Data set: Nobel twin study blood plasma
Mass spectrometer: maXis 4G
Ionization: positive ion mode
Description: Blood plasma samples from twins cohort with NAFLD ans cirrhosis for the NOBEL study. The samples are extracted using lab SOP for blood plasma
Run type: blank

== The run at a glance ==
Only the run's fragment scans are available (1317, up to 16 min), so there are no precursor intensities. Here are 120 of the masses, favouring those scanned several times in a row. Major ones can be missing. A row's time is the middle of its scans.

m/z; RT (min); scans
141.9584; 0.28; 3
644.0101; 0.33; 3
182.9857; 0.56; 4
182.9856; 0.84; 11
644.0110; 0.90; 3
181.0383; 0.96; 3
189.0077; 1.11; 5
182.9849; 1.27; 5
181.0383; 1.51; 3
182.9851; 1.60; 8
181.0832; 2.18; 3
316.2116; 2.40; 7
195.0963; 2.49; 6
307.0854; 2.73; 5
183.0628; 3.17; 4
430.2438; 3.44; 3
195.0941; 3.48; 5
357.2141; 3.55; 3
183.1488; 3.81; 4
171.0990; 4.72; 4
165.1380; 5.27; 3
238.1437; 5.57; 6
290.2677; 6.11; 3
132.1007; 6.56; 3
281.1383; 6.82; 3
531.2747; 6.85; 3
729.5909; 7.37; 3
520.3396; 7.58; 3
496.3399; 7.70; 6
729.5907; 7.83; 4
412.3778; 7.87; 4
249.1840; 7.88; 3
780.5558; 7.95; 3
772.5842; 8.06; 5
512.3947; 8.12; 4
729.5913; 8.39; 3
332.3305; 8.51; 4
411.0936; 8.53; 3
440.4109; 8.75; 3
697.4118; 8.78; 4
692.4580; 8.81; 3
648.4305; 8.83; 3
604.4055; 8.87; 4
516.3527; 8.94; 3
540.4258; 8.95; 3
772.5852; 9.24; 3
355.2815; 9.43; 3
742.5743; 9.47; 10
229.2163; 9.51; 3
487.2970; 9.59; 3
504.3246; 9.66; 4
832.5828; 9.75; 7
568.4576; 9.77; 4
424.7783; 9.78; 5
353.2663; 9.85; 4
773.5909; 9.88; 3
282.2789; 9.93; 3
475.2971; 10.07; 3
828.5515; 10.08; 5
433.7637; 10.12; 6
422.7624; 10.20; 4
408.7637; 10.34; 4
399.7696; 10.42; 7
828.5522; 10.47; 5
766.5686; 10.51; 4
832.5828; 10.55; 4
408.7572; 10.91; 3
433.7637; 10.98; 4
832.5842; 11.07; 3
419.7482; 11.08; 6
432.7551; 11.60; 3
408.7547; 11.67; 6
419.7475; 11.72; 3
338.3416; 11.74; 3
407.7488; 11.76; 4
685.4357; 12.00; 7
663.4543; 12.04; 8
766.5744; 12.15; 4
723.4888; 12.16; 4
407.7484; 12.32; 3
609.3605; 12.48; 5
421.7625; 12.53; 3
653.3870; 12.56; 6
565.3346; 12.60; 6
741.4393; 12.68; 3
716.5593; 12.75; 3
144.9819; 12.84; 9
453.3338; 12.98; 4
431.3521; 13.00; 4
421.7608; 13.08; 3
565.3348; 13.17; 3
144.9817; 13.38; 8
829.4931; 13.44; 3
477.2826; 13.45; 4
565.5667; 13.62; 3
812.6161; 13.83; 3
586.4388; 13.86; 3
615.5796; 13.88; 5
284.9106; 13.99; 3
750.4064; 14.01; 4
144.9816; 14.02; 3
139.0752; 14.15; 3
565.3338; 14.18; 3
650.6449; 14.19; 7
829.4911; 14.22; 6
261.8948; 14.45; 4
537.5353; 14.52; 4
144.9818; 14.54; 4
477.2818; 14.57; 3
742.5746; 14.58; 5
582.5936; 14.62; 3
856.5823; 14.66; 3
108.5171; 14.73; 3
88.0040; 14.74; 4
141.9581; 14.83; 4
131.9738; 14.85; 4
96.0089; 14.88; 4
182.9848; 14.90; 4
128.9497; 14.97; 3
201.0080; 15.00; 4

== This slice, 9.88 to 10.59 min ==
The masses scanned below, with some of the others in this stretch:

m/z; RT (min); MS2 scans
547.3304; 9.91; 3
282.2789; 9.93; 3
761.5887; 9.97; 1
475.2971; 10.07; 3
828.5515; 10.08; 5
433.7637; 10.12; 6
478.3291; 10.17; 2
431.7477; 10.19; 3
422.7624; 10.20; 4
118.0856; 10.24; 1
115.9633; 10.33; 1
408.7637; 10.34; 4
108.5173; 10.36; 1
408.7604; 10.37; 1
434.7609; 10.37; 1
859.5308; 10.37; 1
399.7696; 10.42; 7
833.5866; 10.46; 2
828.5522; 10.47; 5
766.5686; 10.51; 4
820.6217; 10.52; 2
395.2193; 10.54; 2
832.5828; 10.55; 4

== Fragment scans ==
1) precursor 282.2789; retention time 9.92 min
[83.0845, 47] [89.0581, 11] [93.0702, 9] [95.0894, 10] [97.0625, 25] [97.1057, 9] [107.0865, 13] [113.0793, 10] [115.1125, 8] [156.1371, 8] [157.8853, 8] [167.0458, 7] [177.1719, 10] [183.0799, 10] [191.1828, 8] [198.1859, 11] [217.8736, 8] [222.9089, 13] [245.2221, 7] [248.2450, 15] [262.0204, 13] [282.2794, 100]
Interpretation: Ion formula C18H36NO+; adduct and structure open.

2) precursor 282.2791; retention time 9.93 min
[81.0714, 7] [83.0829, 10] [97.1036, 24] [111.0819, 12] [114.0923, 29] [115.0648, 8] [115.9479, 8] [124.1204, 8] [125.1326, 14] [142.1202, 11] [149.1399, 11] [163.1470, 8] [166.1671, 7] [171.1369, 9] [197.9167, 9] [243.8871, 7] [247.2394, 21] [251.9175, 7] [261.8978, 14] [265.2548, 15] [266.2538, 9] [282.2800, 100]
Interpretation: Ion formula C18H36NO+; adduct and structure open.

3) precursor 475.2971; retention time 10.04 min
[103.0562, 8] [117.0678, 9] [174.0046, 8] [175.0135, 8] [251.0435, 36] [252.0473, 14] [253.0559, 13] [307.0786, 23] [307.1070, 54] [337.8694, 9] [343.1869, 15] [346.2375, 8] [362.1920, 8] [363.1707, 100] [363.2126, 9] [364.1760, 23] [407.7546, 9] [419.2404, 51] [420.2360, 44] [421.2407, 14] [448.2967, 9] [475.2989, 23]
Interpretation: Tentative composition C28H44O4P+. Much of the strong signal is not assigned to this ion.

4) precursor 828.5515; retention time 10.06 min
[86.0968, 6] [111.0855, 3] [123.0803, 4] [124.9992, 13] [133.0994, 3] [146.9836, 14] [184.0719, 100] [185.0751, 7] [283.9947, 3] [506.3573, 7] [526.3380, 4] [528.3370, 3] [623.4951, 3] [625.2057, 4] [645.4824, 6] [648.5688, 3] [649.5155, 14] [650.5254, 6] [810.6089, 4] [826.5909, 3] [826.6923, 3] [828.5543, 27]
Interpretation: Probably PC 40:9, C48H78NO8P, as [M+H]+. Confidence 0.82.
Annotated peaks:
  86.0968 = C5H12N+
  124.9992 = C2H6O4P+
  146.9836 = C4H4O4P+
  506.3573 = C26H53NO6P+
  828.5543 = C48H79NO8P+ (precursor)

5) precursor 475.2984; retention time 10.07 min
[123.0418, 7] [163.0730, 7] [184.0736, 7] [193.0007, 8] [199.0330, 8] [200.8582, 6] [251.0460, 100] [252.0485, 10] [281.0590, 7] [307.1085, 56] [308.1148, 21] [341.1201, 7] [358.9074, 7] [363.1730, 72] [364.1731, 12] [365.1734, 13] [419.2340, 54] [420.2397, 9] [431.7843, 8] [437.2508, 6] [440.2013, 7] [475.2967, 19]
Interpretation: C28H44O4P+; most likely C28H43O4P as [M+H]+. No structure assigned. Confidence 0.85. Likely class: Organic phosphoric acids and derivatives.
Annotated peaks:
  251.0460 = C12H12O4P+
  307.1085 = C16H20O4P+
  363.1730 = C20H28O4P+
  419.2340 = C24H36O4P+ (C4H8 lost)
  475.2967 = C28H44O4P+ (precursor)

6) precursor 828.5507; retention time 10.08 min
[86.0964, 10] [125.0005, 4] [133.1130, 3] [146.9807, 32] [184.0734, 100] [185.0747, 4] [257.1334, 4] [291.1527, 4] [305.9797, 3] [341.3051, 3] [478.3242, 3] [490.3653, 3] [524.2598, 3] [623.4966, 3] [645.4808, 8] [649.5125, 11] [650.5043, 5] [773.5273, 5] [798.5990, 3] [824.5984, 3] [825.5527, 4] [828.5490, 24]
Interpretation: Tentative composition C46H80NNaO8P+. Confidence 0.63. Likely class: Glycerophospholipids.
Annotated peaks:
  86.0964 = C5H12N+
  146.9807 = C2H5NaO4P+
  828.5490 = C46H80NNaO8P+ (precursor)

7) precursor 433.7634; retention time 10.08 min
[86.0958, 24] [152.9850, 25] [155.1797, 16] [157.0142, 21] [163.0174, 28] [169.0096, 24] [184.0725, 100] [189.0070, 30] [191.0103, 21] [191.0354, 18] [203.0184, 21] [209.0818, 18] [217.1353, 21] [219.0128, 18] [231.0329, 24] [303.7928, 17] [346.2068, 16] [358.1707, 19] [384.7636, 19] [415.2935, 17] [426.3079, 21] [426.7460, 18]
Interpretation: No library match. Formula: undetermined.

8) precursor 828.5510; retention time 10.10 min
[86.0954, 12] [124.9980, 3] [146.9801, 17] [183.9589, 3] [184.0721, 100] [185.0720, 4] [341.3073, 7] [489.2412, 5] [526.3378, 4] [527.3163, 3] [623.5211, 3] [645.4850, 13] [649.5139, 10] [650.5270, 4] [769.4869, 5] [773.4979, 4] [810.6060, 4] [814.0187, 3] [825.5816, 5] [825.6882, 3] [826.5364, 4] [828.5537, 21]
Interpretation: Tentative composition C48H79NO8P+. Confidence 0.50. Likely class: Glycerophospholipids.
Annotated peaks:
  86.0954 = C5H12N+
  489.2412 = C27H38O6P+
  828.5537 = C48H79NO8P+ (precursor)

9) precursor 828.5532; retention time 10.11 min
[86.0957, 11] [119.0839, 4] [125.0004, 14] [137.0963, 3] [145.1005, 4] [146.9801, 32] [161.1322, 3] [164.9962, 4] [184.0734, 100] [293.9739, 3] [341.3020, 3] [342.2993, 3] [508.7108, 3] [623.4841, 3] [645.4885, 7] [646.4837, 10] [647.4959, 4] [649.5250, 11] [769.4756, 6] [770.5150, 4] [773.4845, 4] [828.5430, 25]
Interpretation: Tentative composition C48H79NO8P+. Confidence 0.50. Likely class: Glycerophospholipids.
Annotated peaks:
  86.0957 = C5H12N+
  125.0004 = C2H6O4P+
  646.4837 = C42H64NO4+
  769.4756 = C45H70O8P+ (C3H9N lost)
  828.5430 = C48H79NO8P+ (precursor)

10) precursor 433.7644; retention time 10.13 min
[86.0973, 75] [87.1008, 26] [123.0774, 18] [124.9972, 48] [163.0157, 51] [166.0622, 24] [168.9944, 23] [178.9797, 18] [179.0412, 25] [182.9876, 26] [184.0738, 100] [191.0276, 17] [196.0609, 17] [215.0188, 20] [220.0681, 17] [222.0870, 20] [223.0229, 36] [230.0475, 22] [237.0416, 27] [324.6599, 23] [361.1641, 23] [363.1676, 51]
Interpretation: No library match. Formula: undetermined.

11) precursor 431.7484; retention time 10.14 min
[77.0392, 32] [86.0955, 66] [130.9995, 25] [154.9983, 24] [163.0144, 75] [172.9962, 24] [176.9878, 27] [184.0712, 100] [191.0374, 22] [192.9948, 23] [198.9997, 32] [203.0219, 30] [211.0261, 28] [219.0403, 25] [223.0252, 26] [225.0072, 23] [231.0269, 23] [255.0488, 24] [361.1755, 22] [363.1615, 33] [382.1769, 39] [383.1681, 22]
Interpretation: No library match. Formula: undetermined.

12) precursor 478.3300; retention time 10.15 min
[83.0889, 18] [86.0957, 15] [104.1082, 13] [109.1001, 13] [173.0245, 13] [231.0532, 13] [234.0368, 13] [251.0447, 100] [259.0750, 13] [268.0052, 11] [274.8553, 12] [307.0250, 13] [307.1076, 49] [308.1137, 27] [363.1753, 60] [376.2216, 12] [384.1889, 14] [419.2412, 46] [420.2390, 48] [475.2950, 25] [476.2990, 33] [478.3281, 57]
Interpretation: Tentative composition C24H49NO6P+. Much of the strong signal is not assigned to this ion.

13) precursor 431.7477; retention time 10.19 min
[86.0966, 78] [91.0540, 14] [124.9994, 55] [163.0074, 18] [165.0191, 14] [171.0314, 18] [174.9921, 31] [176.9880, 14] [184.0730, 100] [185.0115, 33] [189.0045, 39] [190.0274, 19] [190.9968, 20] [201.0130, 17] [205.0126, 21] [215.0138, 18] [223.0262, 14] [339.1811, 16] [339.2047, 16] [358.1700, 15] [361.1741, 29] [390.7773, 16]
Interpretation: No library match. Formula: undetermined.

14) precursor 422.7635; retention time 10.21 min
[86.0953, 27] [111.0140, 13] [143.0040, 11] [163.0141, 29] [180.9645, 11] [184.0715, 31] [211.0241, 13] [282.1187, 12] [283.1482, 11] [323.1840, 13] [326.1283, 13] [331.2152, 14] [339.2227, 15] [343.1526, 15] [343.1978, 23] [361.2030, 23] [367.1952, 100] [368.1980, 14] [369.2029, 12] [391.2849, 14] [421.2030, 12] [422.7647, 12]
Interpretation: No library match. Formula: undetermined.

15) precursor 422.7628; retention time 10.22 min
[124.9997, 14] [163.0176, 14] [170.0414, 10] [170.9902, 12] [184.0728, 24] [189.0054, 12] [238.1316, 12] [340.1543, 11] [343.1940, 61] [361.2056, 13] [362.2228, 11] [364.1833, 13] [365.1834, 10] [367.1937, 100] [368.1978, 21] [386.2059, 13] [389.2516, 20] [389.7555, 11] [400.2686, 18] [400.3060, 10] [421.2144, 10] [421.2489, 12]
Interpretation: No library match. Formula: undetermined.

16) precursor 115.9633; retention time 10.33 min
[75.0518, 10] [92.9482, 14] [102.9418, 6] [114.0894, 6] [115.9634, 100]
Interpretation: Reads as inorganic or metal-containing ion. This scan alone may not settle the call. Confidence 0.76.

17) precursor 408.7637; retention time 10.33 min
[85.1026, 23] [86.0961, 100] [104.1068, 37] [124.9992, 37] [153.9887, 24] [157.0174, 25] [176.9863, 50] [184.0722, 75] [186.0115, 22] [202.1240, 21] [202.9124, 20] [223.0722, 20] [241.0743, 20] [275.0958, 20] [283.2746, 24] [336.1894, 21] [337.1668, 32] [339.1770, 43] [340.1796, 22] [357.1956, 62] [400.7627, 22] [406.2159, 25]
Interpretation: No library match. Formula: undetermined.

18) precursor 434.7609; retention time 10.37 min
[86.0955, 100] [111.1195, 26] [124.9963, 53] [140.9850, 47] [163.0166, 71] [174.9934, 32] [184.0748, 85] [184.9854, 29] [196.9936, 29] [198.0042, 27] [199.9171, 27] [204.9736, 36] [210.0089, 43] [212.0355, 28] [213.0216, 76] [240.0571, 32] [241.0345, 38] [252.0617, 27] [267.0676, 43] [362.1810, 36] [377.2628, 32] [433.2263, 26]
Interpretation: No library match. Formula: undetermined.

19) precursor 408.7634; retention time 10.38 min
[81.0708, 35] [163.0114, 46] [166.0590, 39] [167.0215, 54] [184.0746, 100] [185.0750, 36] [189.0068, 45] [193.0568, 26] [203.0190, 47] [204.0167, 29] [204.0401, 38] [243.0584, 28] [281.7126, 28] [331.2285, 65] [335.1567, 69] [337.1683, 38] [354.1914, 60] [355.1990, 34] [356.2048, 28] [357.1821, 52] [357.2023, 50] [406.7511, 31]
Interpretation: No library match. Formula: undetermined.

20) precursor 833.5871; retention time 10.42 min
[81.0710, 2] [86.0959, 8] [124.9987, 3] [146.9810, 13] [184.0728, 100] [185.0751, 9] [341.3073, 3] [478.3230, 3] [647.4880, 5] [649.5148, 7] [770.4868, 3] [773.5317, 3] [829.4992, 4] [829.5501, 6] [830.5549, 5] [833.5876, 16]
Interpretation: Lipid PC 40:7 (C48H82NO8P, [M+H]+); chains and positions are not fixed. What was isolated is the M+1 isotope of that ion. Confidence 0.92.

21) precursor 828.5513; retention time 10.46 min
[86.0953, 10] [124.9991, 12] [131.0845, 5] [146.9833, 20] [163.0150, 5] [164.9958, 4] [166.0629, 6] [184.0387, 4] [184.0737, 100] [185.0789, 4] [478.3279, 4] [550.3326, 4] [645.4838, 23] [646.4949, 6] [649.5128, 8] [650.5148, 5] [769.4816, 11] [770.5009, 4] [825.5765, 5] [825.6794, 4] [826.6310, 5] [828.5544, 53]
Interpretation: Tentative composition C48H79NO8P+. Confidence 0.50. Likely class: Glycerophospholipids.
Annotated peaks:
  86.0953 = C5H12N+
  124.9991 = C2H6O4P+
  131.0845 = C10H11+
  146.9833 = C4H4O4P+
  163.0150 = C5H8O4P+
  166.0629 = C5H13NO3P+
  650.5148 = C42H68NO4+
  769.4816 = C45H70O8P+ (C3H9N lost)
  828.5544 = C48H79NO8P+ (precursor)

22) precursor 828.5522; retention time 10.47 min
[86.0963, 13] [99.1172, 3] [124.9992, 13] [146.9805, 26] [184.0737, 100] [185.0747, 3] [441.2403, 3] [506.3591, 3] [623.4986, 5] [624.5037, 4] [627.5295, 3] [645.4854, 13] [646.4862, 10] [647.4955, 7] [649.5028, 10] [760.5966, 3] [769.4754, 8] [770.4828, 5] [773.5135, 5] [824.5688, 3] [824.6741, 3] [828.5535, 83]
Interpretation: Tentative composition C48H79NO8P+. Confidence 0.50. Likely class: Glycerophospholipids.
Annotated peaks:
  86.0963 = C5H12N+
  124.9992 = C2H6O4P+
  769.4754 = C45H70O8P+ (C3H9N lost)
  828.5535 = C48H79NO8P+ (precursor)

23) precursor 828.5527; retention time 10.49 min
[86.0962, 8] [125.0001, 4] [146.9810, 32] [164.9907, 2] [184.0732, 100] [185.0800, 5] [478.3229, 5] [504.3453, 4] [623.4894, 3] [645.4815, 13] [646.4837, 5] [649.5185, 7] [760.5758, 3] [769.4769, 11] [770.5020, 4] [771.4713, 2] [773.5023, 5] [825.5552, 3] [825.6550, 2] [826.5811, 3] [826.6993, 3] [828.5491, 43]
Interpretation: Tentative composition C46H80NNaO8P+. Confidence 0.63. Likely class: Glycerophospholipids.
Annotated peaks:
  86.0962 = C5H12N+
  146.9810 = C2H5NaO4P+
  185.0800 = C9H13O4+
  478.3229 = C22H50NNaO6P+
  769.4769 = C43H71NaO8P+ (C3H9N lost)
  828.5491 = C46H80NNaO8P+ (precursor)

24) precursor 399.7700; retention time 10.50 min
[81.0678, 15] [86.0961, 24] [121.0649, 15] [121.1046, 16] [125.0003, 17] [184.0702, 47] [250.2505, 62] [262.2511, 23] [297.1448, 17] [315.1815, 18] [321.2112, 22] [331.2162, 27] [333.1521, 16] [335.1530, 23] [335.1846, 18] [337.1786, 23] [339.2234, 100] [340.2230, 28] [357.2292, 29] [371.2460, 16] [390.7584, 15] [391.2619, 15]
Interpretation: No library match. Formula: undetermined.

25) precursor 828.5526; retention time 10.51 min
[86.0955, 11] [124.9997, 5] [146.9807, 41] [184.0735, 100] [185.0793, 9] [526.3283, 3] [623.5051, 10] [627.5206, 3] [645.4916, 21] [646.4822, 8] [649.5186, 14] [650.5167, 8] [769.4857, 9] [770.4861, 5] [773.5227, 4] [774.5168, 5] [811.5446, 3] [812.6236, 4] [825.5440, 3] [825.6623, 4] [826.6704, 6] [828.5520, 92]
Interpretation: Tentative composition C46H80NNaO8P+. Confidence 0.63. Likely class: Glycerophospholipids.
Annotated peaks:
  86.0955 = C5H12N+
  146.9807 = C2H5NaO4P+
  649.5186 = C43H69O4+
  828.5520 = C46H80NNaO8P+ (precursor)

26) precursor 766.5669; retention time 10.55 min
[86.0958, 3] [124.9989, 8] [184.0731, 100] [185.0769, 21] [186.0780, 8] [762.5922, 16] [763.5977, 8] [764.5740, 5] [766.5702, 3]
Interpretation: A weak lead: PC O-36:6, C44H78NO7P, [M+H]+. What was isolated is the M+2 isotope of that ion. Confidence 0.58.

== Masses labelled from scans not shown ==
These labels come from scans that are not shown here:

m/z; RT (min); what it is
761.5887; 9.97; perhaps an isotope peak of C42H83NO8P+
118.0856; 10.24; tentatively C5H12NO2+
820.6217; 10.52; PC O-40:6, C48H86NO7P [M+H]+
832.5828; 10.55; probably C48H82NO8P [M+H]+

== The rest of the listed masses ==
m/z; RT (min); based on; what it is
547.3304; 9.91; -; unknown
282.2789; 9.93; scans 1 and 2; probably C18H36NO+
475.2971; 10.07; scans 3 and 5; probably C28H43O4P [M+H]+
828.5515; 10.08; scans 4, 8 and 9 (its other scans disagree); likely PC 40:9, C48H78NO8P [M+H]+
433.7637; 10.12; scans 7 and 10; unknown
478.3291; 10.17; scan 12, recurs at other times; tentatively C24H49NO6P+ (the spectrum may be mixed) (perhaps background, or a peak's tail)
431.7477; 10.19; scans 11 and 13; unknown
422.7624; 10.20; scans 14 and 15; unknown
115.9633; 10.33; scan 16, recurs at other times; probably an inorganic or metal-containing ion (perhaps background, or a peak's tail)
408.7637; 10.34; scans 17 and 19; unknown
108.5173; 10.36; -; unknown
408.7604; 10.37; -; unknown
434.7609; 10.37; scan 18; unknown
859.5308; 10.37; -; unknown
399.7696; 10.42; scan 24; unknown
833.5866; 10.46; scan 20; perhaps an isotope peak of C48H83NO8P+
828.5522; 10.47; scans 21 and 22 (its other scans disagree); tentatively C48H79NO8P+
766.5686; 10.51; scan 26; perhaps an isotope peak of C44H79NO7P+
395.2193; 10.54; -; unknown